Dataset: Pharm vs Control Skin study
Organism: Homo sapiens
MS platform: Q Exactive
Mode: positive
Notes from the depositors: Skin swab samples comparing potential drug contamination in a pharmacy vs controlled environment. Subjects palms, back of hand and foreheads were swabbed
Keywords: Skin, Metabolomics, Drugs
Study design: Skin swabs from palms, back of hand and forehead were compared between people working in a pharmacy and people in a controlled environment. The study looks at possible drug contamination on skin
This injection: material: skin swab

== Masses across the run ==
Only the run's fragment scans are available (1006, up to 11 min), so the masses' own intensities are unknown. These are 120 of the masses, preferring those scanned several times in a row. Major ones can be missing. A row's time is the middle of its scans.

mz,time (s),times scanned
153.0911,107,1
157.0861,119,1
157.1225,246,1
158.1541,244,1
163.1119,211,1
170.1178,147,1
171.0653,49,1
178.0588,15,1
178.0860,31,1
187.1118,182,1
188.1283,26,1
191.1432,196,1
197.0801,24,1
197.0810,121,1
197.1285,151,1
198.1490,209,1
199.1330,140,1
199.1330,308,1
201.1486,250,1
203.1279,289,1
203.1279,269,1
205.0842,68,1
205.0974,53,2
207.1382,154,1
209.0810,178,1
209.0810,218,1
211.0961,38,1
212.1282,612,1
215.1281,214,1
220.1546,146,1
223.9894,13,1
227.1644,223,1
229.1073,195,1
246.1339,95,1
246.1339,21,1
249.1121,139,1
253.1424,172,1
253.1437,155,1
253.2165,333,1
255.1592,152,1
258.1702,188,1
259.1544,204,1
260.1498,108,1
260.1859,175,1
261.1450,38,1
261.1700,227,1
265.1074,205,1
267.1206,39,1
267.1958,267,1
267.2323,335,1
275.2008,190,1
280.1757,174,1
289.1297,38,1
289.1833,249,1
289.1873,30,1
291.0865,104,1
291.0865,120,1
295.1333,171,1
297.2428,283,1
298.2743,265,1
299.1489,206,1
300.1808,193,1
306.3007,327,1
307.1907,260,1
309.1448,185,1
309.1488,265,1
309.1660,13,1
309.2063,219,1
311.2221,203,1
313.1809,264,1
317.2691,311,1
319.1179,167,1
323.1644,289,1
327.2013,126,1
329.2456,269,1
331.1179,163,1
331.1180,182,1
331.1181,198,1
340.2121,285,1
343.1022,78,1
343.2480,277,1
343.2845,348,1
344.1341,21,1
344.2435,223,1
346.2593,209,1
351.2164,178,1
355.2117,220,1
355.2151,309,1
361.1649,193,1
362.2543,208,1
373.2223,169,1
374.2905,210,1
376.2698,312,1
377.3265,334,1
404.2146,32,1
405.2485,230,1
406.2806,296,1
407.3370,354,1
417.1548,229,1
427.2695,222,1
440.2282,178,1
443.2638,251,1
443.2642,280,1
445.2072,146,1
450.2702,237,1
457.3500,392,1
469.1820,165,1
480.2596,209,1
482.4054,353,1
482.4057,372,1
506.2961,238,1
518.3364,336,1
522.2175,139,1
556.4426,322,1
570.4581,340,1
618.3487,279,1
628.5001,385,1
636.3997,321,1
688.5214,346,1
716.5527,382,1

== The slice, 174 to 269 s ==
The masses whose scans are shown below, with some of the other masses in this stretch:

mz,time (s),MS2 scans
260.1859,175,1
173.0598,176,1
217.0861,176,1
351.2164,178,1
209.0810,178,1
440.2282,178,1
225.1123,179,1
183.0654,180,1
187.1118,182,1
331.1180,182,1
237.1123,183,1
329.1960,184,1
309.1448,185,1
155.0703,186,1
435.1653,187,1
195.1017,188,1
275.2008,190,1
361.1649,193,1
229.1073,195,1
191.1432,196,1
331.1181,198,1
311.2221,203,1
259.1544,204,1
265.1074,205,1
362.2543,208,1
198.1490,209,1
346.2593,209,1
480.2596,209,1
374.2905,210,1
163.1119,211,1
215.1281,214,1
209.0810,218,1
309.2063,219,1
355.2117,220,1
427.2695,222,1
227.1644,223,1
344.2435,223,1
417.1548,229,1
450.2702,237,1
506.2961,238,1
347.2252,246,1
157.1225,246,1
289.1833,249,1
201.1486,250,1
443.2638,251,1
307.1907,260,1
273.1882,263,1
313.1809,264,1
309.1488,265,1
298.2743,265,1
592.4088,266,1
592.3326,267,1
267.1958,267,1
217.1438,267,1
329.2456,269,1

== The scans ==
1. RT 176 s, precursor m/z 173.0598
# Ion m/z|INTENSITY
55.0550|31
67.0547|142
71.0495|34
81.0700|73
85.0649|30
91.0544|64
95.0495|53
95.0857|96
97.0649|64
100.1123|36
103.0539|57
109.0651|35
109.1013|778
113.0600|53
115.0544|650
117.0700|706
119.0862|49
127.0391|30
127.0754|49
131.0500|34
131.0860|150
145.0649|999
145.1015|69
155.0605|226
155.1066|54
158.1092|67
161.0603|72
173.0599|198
Composition C11H9O2+; not identified further.
Annotated peaks:
  91.0544 C7H7+ (C4H2O2 lost)
  103.0539 C8H7+ (C3H2O2 lost)
  115.0544 C9H7+ (C2H2O2 lost)
  117.0700 C9H9+ (C2O2 lost)
  145.0649 C10H9O+ (CO lost)
  173.0599 C11H9O2+ precursor

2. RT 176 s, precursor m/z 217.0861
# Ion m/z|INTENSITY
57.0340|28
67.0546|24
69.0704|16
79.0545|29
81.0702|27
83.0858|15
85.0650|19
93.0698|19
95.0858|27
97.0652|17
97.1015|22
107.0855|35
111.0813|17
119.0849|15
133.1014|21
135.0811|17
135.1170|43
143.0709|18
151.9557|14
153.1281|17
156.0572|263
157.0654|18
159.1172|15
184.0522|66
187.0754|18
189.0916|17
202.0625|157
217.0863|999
Composition C13H13O3+; not identified further. May be an in-source fragment.
Annotated peaks:
  57.0340 C3H5O+
  67.0546 C5H7+
  69.0704 C5H9+
  79.0545 C6H7+
  81.0702 C6H9+
  85.0650 C5H9O+
  93.0698 C7H9+
  97.0652 C6H9O+
  119.0849 C9H11+ (C4H2O3 lost)
  133.1014 C10H13+ (C3O3 lost)
  135.0811 C9H11O+ (C4H2O2 lost)
  156.0572 C11H8O+•
  157.0654 C11H9O+ (C2H4O2 lost)
  184.0522 C12H8O2+•
  187.0754 C12H11O2+ (CH2O lost)
  189.0916 C12H13O2+ (CO lost)
  202.0625 C12H10O3+•
  217.0863 C13H13O3+ precursor

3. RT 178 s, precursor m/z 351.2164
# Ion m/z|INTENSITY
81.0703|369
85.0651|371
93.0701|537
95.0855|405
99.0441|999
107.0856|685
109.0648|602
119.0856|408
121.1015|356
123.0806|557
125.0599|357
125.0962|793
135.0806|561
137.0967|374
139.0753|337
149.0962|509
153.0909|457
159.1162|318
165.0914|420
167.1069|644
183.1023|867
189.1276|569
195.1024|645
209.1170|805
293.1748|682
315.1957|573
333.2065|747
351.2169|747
Composition C20H31O5+; not identified further.
Annotated peaks:
  81.0703 C6H9+
  85.0651 C5H9O+
  93.0701 C7H9+
  95.0855 C7H11+
  99.0441 C5H7O2+
  107.0856 C8H11+
  109.0648 C7H9O+
  119.0856 C9H11+
  121.1015 C9H13+
  125.0599 C7H9O2+
  125.0962 C8H13O+
  135.0806 C9H11O+
  137.0967 C9H13O+
  139.0753 C8H11O2+
  149.0962 C10H13O+
  153.0909 C9H13O2+
  159.1162 C12H15+
  165.0914 C10H13O2+
  167.1069 C10H15O2+
  183.1023 C10H15O3+
  189.1276 C13H17O+
  195.1024 C11H15O3+
  209.1170 C12H17O3+
  293.1748 C17H25O4+ (C3H6O lost)
  315.1957 C20H27O3+ (2 H2O lost)
  333.2065 C20H29O4+ (H2O lost)
  351.2169 C20H31O5+ precursor

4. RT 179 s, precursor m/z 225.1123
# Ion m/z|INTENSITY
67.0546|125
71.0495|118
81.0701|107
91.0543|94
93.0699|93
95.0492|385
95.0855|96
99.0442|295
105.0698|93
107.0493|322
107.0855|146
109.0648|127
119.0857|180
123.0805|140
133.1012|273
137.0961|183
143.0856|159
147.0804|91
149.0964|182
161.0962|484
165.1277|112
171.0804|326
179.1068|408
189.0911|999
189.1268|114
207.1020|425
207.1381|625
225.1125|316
Composition C12H17O4+; not identified further.
Annotated peaks:
  67.0546 C5H7+
  71.0495 C4H7O+
  81.0701 C6H9+
  91.0543 C7H7+
  93.0699 C7H9+
  95.0492 C6H7O+
  95.0855 C7H11+
  99.0442 C5H7O2+
  105.0698 C8H9+
  107.0493 C7H7O+
  107.0855 C8H11+
  109.0648 C7H9O+
  119.0857 C9H11+
  133.1012 C10H13+ (C2H4O4 lost)
  137.0961 C9H13O+ (C3H4O3 lost)
  143.0856 C11H11+
  147.0804 C10H11O+ (C2H6O3 lost)
  149.0964 C10H13O+ (C2H4O3 lost)
  161.0962 C11H13O+ (CH2O2 + H2O lost)
  171.0804 C12H11O+ (3 H2O lost)
  179.1068 C11H15O2+ (CH2O2 lost)
  189.0911 C12H13O2+ (2 H2O lost)
  207.1020 C12H15O3+ (H2O lost)
  225.1125 C12H17O4+ precursor

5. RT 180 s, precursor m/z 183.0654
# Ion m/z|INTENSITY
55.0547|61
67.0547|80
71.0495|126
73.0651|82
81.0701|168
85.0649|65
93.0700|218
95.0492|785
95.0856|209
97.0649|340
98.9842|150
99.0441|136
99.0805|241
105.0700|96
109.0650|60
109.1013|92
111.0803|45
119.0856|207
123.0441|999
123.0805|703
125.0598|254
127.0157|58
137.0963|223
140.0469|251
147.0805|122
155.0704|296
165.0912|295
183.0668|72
C9H11O4+; most likely C9H10O4 as [M+H]+. No structure assigned.
Annotated peaks:
  55.0547 C4H7+
  67.0547 C5H7+
  71.0495 C4H7O+
  81.0701 C6H9+
  85.0649 C5H9O+ (C4H2O3 lost)
  93.0700 C7H9+ (C2H2O4 lost)
  95.0492 C6H7O+ (C3H4O3 lost)
  95.0856 C7H11+ (C2O4 lost)
  97.0649 C6H9O+ (C3H2O3 lost)
  99.0441 C5H7O2+ (C4H4O2 lost)
  99.0805 C6H11O+ (C3O3 lost)
  105.0700 C8H9+ (CH2O4 lost)
  109.0650 C7H9O+ (C2H2O3 lost)
  111.0803 C7H11O+ (C2O3 lost)
  123.0441 C7H7O2+ (C2H4O2 lost)
  125.0598 C7H9O2+ (C2H2O2 lost)
  140.0469 C7H8O3+•
  155.0704 C8H11O3+ (CO lost)
  183.0668 C9H11O4+ precursor

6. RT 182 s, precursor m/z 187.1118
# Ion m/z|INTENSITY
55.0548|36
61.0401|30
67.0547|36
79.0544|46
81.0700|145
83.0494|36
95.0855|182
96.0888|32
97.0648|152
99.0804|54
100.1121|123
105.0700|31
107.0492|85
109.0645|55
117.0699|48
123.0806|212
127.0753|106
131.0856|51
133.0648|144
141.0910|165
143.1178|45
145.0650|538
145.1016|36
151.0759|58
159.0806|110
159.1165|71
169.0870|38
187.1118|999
Composition C13H15O+; not identified further.
Annotated peaks:
  55.0548 C4H7+
  67.0547 C5H7+
  79.0544 C6H7+
  81.0700 C6H9+
  83.0494 C5H7O+
  95.0855 C7H11+ (C6H4O lost)
  97.0648 C6H9O+ (C7H6 lost)
  99.0804 C6H11O+ (C7H4 lost)
  105.0700 C8H9+ (C5H6O lost)
  107.0492 C7H7O+ (C6H8 lost)
  109.0645 C7H9O+ (C6H6 lost)
  117.0699 C9H9+ (C4H6O lost)
  131.0856 C10H11+ (C3H4O lost)
  133.0648 C9H9O+ (C4H6 lost)
  145.0650 C10H9O+ (C3H6 lost)
  145.1016 C11H13+ (C2H2O lost)
  159.0806 C11H11O+ (C2H4 lost)
  159.1165 C12H15+ (CO lost)
  187.1118 C13H15O+ precursor

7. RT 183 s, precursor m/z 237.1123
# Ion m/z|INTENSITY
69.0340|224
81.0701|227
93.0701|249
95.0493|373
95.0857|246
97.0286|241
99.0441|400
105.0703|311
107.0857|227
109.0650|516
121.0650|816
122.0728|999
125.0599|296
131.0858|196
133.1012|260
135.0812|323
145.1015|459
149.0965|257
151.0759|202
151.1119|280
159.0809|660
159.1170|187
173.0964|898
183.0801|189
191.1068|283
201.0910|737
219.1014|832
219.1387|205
Composition C13H17O4+; not identified further.
Annotated peaks:
  69.0340 C4H5O+
  81.0701 C6H9+
  93.0701 C7H9+
  95.0493 C6H7O+
  95.0857 C7H11+
  97.0286 C5H5O2+
  99.0441 C5H7O2+
  105.0703 C8H9+
  107.0857 C8H11+
  109.0650 C7H9O+
  121.0650 C8H9O+
  122.0728 C8H10O+•
  125.0599 C7H9O2+
  131.0858 C10H11+
  133.1012 C10H13+
  135.0812 C9H11O+
  145.1015 C11H13+ (C2H4O4 lost)
  149.0965 C10H13O+ (C3H4O3 lost)
  151.0759 C9H11O2+ (C4H6O2 lost)
  151.1119 C10H15O+ (C3H2O3 lost)
  159.0809 C11H11O+ (C2H6O3 lost)
  159.1170 C12H15+ (CH2O4 lost)
  173.0964 C12H13O+ (CH2O2 + H2O lost)
  183.0801 C13H11O+ (3 H2O lost)
  191.1068 C12H15O2+ (CH2O2 lost)
  201.0910 C13H13O2+ (2 H2O lost)
  219.1014 C13H15O3+ (H2O lost)

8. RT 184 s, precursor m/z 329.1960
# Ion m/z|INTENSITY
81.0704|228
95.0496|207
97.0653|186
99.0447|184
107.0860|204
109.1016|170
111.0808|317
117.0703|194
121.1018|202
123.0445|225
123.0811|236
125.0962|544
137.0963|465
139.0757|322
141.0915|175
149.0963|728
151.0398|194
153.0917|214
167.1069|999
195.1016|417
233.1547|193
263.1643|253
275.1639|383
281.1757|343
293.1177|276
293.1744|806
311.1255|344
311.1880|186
C17H29O6+; most likely C17H28O6 as [M+H]+. No structure assigned.
Annotated peaks:
  81.0704 C6H9+
  95.0496 C6H7O+
  97.0653 C6H9O+
  99.0447 C5H7O2+
  107.0860 C8H11+
  109.1016 C8H13+
  111.0808 C7H11O+
  117.0703 C9H9+
  121.1018 C9H13+
  123.0445 C7H7O2+
  125.0962 C8H13O+
  137.0963 C9H13O+
  139.0757 C8H11O2+
  141.0915 C8H13O2+
  149.0963 C10H13O+
  151.0398 C8H7O3+
  153.0917 C9H13O2+
  167.1069 C10H15O2+
  195.1016 C11H15O3+
  233.1547 C15H21O2+
  263.1643 C16H23O3+
  275.1639 C17H23O3+ (3 H2O lost)
  281.1757 C16H25O4+ (CH4O2 lost)
  293.1744 C17H25O4+ (2 H2O lost)

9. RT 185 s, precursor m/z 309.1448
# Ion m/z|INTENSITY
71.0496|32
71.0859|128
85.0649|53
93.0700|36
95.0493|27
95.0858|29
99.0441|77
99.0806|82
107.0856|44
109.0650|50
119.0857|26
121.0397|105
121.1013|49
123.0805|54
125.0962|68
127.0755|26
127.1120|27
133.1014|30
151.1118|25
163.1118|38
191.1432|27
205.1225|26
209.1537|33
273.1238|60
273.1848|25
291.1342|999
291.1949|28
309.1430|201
C15H21N2O5+; most likely C15H20N2O5 as [M+H]+. No structure assigned.
Annotated peaks:
  71.0859 C5H11+
  85.0649 C5H9O+
  99.0441 C5H7O2+
  99.0806 C6H11O+
  107.0856 C8H11+
  109.0650 C7H9O+
  121.0397 C6H5N2O+
  121.1013 C9H13+
  125.0962 C8H13O+
  273.1238 C15H17N2O3+ (2 H2O lost)
  291.1342 C15H19N2O4+ (H2O lost)
  309.1430 C15H21N2O5+ precursor

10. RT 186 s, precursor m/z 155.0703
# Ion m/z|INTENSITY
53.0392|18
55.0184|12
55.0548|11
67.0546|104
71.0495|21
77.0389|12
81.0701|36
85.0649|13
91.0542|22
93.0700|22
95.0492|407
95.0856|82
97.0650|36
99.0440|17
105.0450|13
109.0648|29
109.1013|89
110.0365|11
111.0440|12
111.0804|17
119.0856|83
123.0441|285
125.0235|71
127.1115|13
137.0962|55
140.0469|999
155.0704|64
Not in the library, but it fragments like Syringic acid (COc1cc(C(=O)O)cc(OC)c1O) offset by -43.9898 = -CO2. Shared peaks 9, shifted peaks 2. So [M+H]+ of C8H10O3. Treat the relationship as a lead only.
Annotated peaks:
  53.0392 C4H5+
  55.0184 C3H3O+
  67.0546 C5H7+ (C3H4O3 lost)
  77.0389 C6H5+ (C2H6O3 lost)
  95.0492 C6H7O+ (C2H4O2 lost)
  111.0440 C6H7O2+ (C2H4O lost)
  111.0804 C7H11O+ (CO2 lost)
  123.0441 C7H7O2+ (CH4O lost)
  125.0235 C6H5O3+ (C2H6 lost)
  140.0469 C7H8O3+•
  155.0704 C8H11O3+ precursor

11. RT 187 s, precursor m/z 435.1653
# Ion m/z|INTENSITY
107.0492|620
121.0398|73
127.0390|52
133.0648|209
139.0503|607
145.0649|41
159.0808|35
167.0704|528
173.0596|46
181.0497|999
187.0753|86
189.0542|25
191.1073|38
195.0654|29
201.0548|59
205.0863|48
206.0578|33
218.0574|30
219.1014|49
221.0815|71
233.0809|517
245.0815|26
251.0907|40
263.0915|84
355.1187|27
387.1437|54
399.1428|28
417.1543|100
Tentatively Ciwujiatone, COc1cc(C(=O)C2COC(c3cc(OC)c(O)c(OC)c3)C2CO)cc(OC)c1O or a related isomer (C22H26O9, [M+H]+). Likely class: Furanoid lignans.
Annotated peaks:
  107.0492 C7H7O+
  127.0390 C6H7O3+
  133.0648 C9H9O+
  145.0649 C10H9O+
  167.0704 C9H11O3+
  173.0596 C11H9O2+
  181.0497 C9H9O4+
  187.0753 C12H11O2+
  201.0548 C12H9O3+
  205.0863 C12H13O3+
  219.1014 C13H15O3+
  221.0815 C12H13O4+
  233.0809 C13H13O4+
  251.0907 C13H15O5+
  263.0915 C14H15O5+
  387.1437 C21H23O7+ (CH4O2 lost)
  417.1543 C22H25O8+ (H2O lost)
Ranked candidates for C22H26O9 [M+H]+:
  Ciwujiatone, COc1cc(C(=O)C2COC(c3cc(OC)c(O)c(OC)c3)C2CO)cc(OC)c1O 0.39
  none of these 0.61

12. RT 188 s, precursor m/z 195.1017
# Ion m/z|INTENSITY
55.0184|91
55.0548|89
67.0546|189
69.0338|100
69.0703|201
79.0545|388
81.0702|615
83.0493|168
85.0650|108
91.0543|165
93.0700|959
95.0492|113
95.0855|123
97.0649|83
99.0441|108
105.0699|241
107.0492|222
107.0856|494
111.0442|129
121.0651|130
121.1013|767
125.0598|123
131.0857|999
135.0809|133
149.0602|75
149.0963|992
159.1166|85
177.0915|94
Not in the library, but it fragments like Dihydroactinidiolide (CC1(C)CCCC2(C)OC(=O)C=C12) offset by +13.9793 = +O -H2. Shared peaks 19, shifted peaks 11. Likely C11H14O3, observed as [M+H]+. The scaffold is a hypothesis.
Annotated peaks:
  55.0184 C3H3O+
  55.0548 C4H7+
  67.0546 C5H7+
  69.0338 C4H5O+
  69.0703 C5H9+
  79.0545 C6H7+
  81.0702 C6H9+
  83.0493 C5H7O+
  91.0543 C7H7+
  93.0700 C7H9+
  95.0492 C6H7O+
  95.0855 C7H11+
  97.0649 C6H9O+ (C5H6O2 lost)
  105.0699 C8H9+ (C3H6O3 lost)
  107.0492 C7H7O+ (C4H8O2 lost)
  107.0856 C8H11+ (C3H4O3 lost)
  111.0442 C6H7O2+ (C5H8O lost)
  121.0651 C8H9O+ (C3H6O2 lost)
  121.1013 C9H13+ (C2H2O3 lost)
  125.0598 C7H9O2+ (C4H6O lost)
  135.0809 C9H11O+ (C2H4O2 lost)
  149.0963 C10H13O+ (CH2O2 lost)
  177.0915 C11H13O2+ (H2O lost)

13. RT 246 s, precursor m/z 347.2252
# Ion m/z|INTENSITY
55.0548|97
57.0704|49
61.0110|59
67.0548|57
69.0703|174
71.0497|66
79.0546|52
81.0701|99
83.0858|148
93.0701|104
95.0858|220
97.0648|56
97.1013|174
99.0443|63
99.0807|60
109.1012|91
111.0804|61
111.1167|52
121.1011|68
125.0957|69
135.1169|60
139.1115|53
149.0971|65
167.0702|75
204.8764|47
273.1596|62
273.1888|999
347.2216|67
By mass alone: 139.1115 C9H15O+, 135.1169 C10H15+, 121.1011 C9H13+, 111.1167 C8H15+, 111.0804 C7H11O+, 109.1012 C8H13+, 99.0807 C6H11O+, 99.0443 C5H7O2+, 97.1013 C7H13+, 97.0648 C6H9O+, 95.0858 C7H11+, 93.0701 C7H9+, 83.0858 C6H11+, 81.0701 C6H9+, 79.0546 C6H7+, 71.0497 C4H7O+, 69.0703 C5H9+. Ranked ion formulas (unconfirmed): C18H35O4S+, score 0.43.

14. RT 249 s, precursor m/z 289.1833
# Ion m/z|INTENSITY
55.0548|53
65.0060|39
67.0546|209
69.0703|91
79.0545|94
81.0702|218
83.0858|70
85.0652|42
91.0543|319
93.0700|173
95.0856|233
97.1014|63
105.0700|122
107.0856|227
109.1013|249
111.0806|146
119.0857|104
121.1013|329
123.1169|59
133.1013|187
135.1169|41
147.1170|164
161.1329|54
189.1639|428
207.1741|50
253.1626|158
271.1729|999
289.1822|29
Ion formula probably C15H29O3S+. This ion alone may not settle the call.
Annotated peaks:
  55.0548 C4H7+
  67.0546 C5H7+
  69.0703 C5H9+
  79.0545 C6H7+
  81.0702 C6H9+
  83.0858 C6H11+
  85.0652 C5H9O+
  91.0543 C7H7+
  93.0700 C7H9+
  95.0856 C7H11+
  97.1014 C7H13+
  105.0700 C8H9+
  107.0856 C8H11+
  109.1013 C8H13+
  111.0806 C7H11O+
  119.0857 C9H11+
  121.1013 C9H13+
  123.1169 C9H15+
  133.1013 C10H13+
  135.1169 C10H15+
  147.1170 C11H15+
  161.1329 C12H17+
  189.1639 C14H21+
  207.1741 C14H23O+
  253.1626 C15H25OS+ (2 H2O lost)
  271.1729 C15H27O2S+ (H2O lost)
  289.1822 C15H29O3S+ precursor

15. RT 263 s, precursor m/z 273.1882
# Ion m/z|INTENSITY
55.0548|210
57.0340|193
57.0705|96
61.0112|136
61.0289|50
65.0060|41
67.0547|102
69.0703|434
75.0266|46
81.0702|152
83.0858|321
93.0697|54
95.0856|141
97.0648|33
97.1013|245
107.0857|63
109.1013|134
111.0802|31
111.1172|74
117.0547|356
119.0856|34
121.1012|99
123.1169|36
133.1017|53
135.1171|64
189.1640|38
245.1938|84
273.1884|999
Precursor loses CO to 245.1938. By mass alone: 123.1169 C9H15+, 111.1172 C8H15+, 111.0802 C7H11O+, 109.1013 C8H13+, 97.1013 C7H13+, 97.0648 C6H9O+, 95.0856 C7H11+, 83.0858 C6H11+, 81.0702 C6H9+, 69.0703 C5H9+, 67.0547 C5H7+, 61.0289 C2H5O2+, 57.0340 C3H5O+.

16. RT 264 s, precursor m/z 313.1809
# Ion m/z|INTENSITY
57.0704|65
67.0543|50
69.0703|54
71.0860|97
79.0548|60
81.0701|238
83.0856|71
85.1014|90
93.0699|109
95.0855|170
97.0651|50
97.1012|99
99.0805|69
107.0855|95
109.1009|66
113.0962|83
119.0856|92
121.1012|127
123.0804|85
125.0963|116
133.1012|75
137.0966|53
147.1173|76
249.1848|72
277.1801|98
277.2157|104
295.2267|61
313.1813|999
By mass alone: 147.1173 C11H15+, 137.0966 C9H13O+, 133.1012 C10H13+, 125.0963 C8H13O+, 121.1012 C9H13+, 119.0856 C9H11+, 113.0962 C7H13O+, 109.1009 C8H13+, 107.0855 C8H11+, 99.0805 C6H11O+, 97.1012 C7H13+, 97.0651 C6H9O+, 95.0855 C7H11+, 93.0699 C7H9+, 85.1014 C6H13+, 83.0856 C6H11+, 81.0701 C6H9+, 79.0548 C6H7+, 71.0860 C5H11+, 69.0703 C5H9+, 67.0543 C5H7+. Ranked ion formulas (unconfirmed): C20H25O3+, score 0.42.

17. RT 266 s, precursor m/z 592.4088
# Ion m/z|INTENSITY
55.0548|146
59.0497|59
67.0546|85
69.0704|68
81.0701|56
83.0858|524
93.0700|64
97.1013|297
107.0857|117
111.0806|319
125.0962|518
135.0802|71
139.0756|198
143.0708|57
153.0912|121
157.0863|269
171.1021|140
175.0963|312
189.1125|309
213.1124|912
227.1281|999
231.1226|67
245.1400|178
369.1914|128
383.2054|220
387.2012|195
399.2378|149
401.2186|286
By mass alone: 171.1021 C9H15O3+, 157.0863 C8H13O3+, 153.0912 C9H13O2+, 143.0708 C7H11O3+, 139.0756 C8H11O2+, 135.0802 C9H11O+, 125.0962 C8H13O+, 111.0806 C7H11O+, 107.0857 C8H11+, 97.1013 C7H13+, 93.0700 C7H9+, 83.0858 C6H11+, 81.0701 C6H9+, 67.0546 C5H7+, 59.0497 C3H7O+, 55.0548 C4H7+.

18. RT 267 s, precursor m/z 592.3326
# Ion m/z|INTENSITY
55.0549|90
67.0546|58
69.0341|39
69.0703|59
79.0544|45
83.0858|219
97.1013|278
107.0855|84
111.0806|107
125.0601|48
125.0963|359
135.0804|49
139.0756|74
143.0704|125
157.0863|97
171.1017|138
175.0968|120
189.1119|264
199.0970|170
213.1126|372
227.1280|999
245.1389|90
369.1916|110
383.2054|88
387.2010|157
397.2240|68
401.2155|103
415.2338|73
Ion formula probably C28H50NO12+.
Annotated peaks:
  55.0549 C4H7+
  67.0546 C5H7+
  69.0703 C5H9+
  79.0544 C6H7+
  83.0858 C6H11+
  97.1013 C7H13+
  107.0855 C8H11+
  111.0806 C7H11O+
  125.0601 C7H9O2+
  125.0963 C8H13O+
  135.0804 C9H11O+
  139.0756 C8H11O2+
  143.0704 C7H11O3+
  157.0863 C8H13O3+
  171.1017 C9H15O3+
  175.0968 C8H15O4+
  189.1119 C9H17O4+
  199.0970 C10H15O4+
  213.1126 C11H17O4+
  227.1280 C12H19O4+
  245.1389 C12H21O5+
  369.1916 C19H29O7+
  387.2010 C19H31O8+
  415.2338 C21H35O8+

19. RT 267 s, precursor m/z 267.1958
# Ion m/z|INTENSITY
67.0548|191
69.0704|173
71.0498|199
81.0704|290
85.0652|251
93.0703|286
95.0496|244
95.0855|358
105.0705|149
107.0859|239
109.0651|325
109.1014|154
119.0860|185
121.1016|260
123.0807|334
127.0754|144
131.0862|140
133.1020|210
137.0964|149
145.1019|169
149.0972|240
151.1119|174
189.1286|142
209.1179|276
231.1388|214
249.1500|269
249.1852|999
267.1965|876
Composition C16H27O3+; not identified further. This scan alone may not settle the call.
Annotated peaks:
  67.0548 C5H7+
  69.0704 C5H9+
  71.0498 C4H7O+
  81.0704 C6H9+
  85.0652 C5H9O+
  93.0703 C7H9+
  95.0496 C6H7O+
  95.0855 C7H11+
  105.0705 C8H9+
  107.0859 C8H11+
  109.0651 C7H9O+
  109.1014 C8H13+
  119.0860 C9H11+
  121.1016 C9H13+
  127.0754 C7H11O2+
  131.0862 C10H11+
  133.1020 C10H13+
  137.0964 C9H13O+
  145.1019 C11H13+
  149.0972 C10H13O+
  151.1119 C10H15O+
  189.1286 C13H17O+
  209.1179 C12H17O3+ (C4H10 lost)
  249.1852 C16H25O2+ (H2O lost)
  267.1965 C16H27O3+ precursor

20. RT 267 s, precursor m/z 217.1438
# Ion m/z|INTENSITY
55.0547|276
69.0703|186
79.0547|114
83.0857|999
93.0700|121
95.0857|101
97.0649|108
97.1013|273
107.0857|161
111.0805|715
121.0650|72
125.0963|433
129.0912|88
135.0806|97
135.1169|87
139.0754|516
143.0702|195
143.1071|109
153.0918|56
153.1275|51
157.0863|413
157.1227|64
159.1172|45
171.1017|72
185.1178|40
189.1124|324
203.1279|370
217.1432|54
Tentatively 10-Methoxy-10-oxodecanoic acid, COC(=O)CCCCCCCCC(=O)O or a related isomer (C11H20O4, [M+H]+).
Annotated peaks:
  55.0547 C4H7+
  69.0703 C5H9+
  79.0547 C6H7+
  83.0857 C6H11+
  93.0700 C7H9+
  95.0857 C7H11+
  97.0649 C6H9O+
  97.1013 C7H13+
  107.0857 C8H11+
  111.0805 C7H11O+
  121.0650 C8H9O+
  125.0963 C8H13O+ (C3H8O3 lost)
  129.0912 C7H13O2+ (C4H8O2 lost)
  135.0806 C9H11O+
  135.1169 C10H15+
  139.0754 C8H11O2+
  143.0702 C7H11O3+ (C4H10O lost)
  143.1071 C8H15O2+ (C3H6O2 lost)
  153.0918 C9H13O2+
  153.1275 C10H17O+ (CH2O2 + H2O lost)
  157.0863 C8H13O3+ (C3H8O lost)
  157.1227 C9H17O2+ (C2H4O2 lost)
  171.1017 C9H15O3+ (C2H6O lost)
  185.1178 C10H17O3+ (CH4O lost)
  189.1124 C9H17O4+ (C2H4 lost)
  203.1279 C10H19O4+ (CH2 lost)
  217.1432 C11H21O4+ precursor

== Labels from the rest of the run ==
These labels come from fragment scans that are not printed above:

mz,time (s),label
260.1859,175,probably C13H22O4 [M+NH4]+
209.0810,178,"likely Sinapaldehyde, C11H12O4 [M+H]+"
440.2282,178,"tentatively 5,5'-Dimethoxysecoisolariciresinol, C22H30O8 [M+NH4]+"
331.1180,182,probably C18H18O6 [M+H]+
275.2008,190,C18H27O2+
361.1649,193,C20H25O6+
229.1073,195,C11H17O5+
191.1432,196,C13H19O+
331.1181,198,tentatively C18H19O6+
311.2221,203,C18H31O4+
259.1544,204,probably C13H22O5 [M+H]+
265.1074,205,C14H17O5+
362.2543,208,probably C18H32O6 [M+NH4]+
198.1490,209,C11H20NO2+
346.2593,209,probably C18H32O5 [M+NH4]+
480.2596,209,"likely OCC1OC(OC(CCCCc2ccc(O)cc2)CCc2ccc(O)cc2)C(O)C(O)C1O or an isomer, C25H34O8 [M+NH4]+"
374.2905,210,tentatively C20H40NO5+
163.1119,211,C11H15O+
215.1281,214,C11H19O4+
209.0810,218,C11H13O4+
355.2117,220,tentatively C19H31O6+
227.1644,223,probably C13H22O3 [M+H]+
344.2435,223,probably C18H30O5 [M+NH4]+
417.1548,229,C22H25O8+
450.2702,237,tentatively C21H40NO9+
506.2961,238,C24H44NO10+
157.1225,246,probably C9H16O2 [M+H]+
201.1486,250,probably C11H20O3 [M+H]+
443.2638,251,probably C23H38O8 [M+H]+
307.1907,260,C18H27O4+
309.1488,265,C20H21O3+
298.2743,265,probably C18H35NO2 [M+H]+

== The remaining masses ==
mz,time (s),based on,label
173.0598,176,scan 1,C11H9O2+
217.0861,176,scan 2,C13H13O3+
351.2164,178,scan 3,C20H31O5+
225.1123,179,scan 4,C12H17O4+
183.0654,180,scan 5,probably C9H10O4 [M+H]+
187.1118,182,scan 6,C13H15O+
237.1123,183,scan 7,C13H17O4+
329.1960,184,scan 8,probably C17H28O6 [M+H]+
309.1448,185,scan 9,probably C15H20N2O5 [M+H]+
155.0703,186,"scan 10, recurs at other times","probably C8H10O3 [M+H]+ (perhaps background, or a peak's tail)"
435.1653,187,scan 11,"tentatively Ciwujiatone or an isomer, C22H26O9 [M+H]+"
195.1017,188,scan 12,probably C11H14O3 [M+H]+
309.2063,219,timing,probably [M+H-H2O]+ of the molecule that gives 344.2435 (C18H30O5)
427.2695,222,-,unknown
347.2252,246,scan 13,unknown
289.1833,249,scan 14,tentatively C15H29O3S+
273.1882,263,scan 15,unknown
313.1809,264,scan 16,unknown
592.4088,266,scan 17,unknown
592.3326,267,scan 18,tentatively C28H50NO12+
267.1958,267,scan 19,probably C16H27O3+
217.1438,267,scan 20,"tentatively 10-Methoxy-10-oxodecanoic acid or an isomer, C11H20O4 [M+H]+, usually a lab contaminant"
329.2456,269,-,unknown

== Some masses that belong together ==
- At 223 s, 2 masses probably come from one molecule, C18H30O5: 344.2435 [M+NH4]+ and 309.2063 [M+H-H2O]+.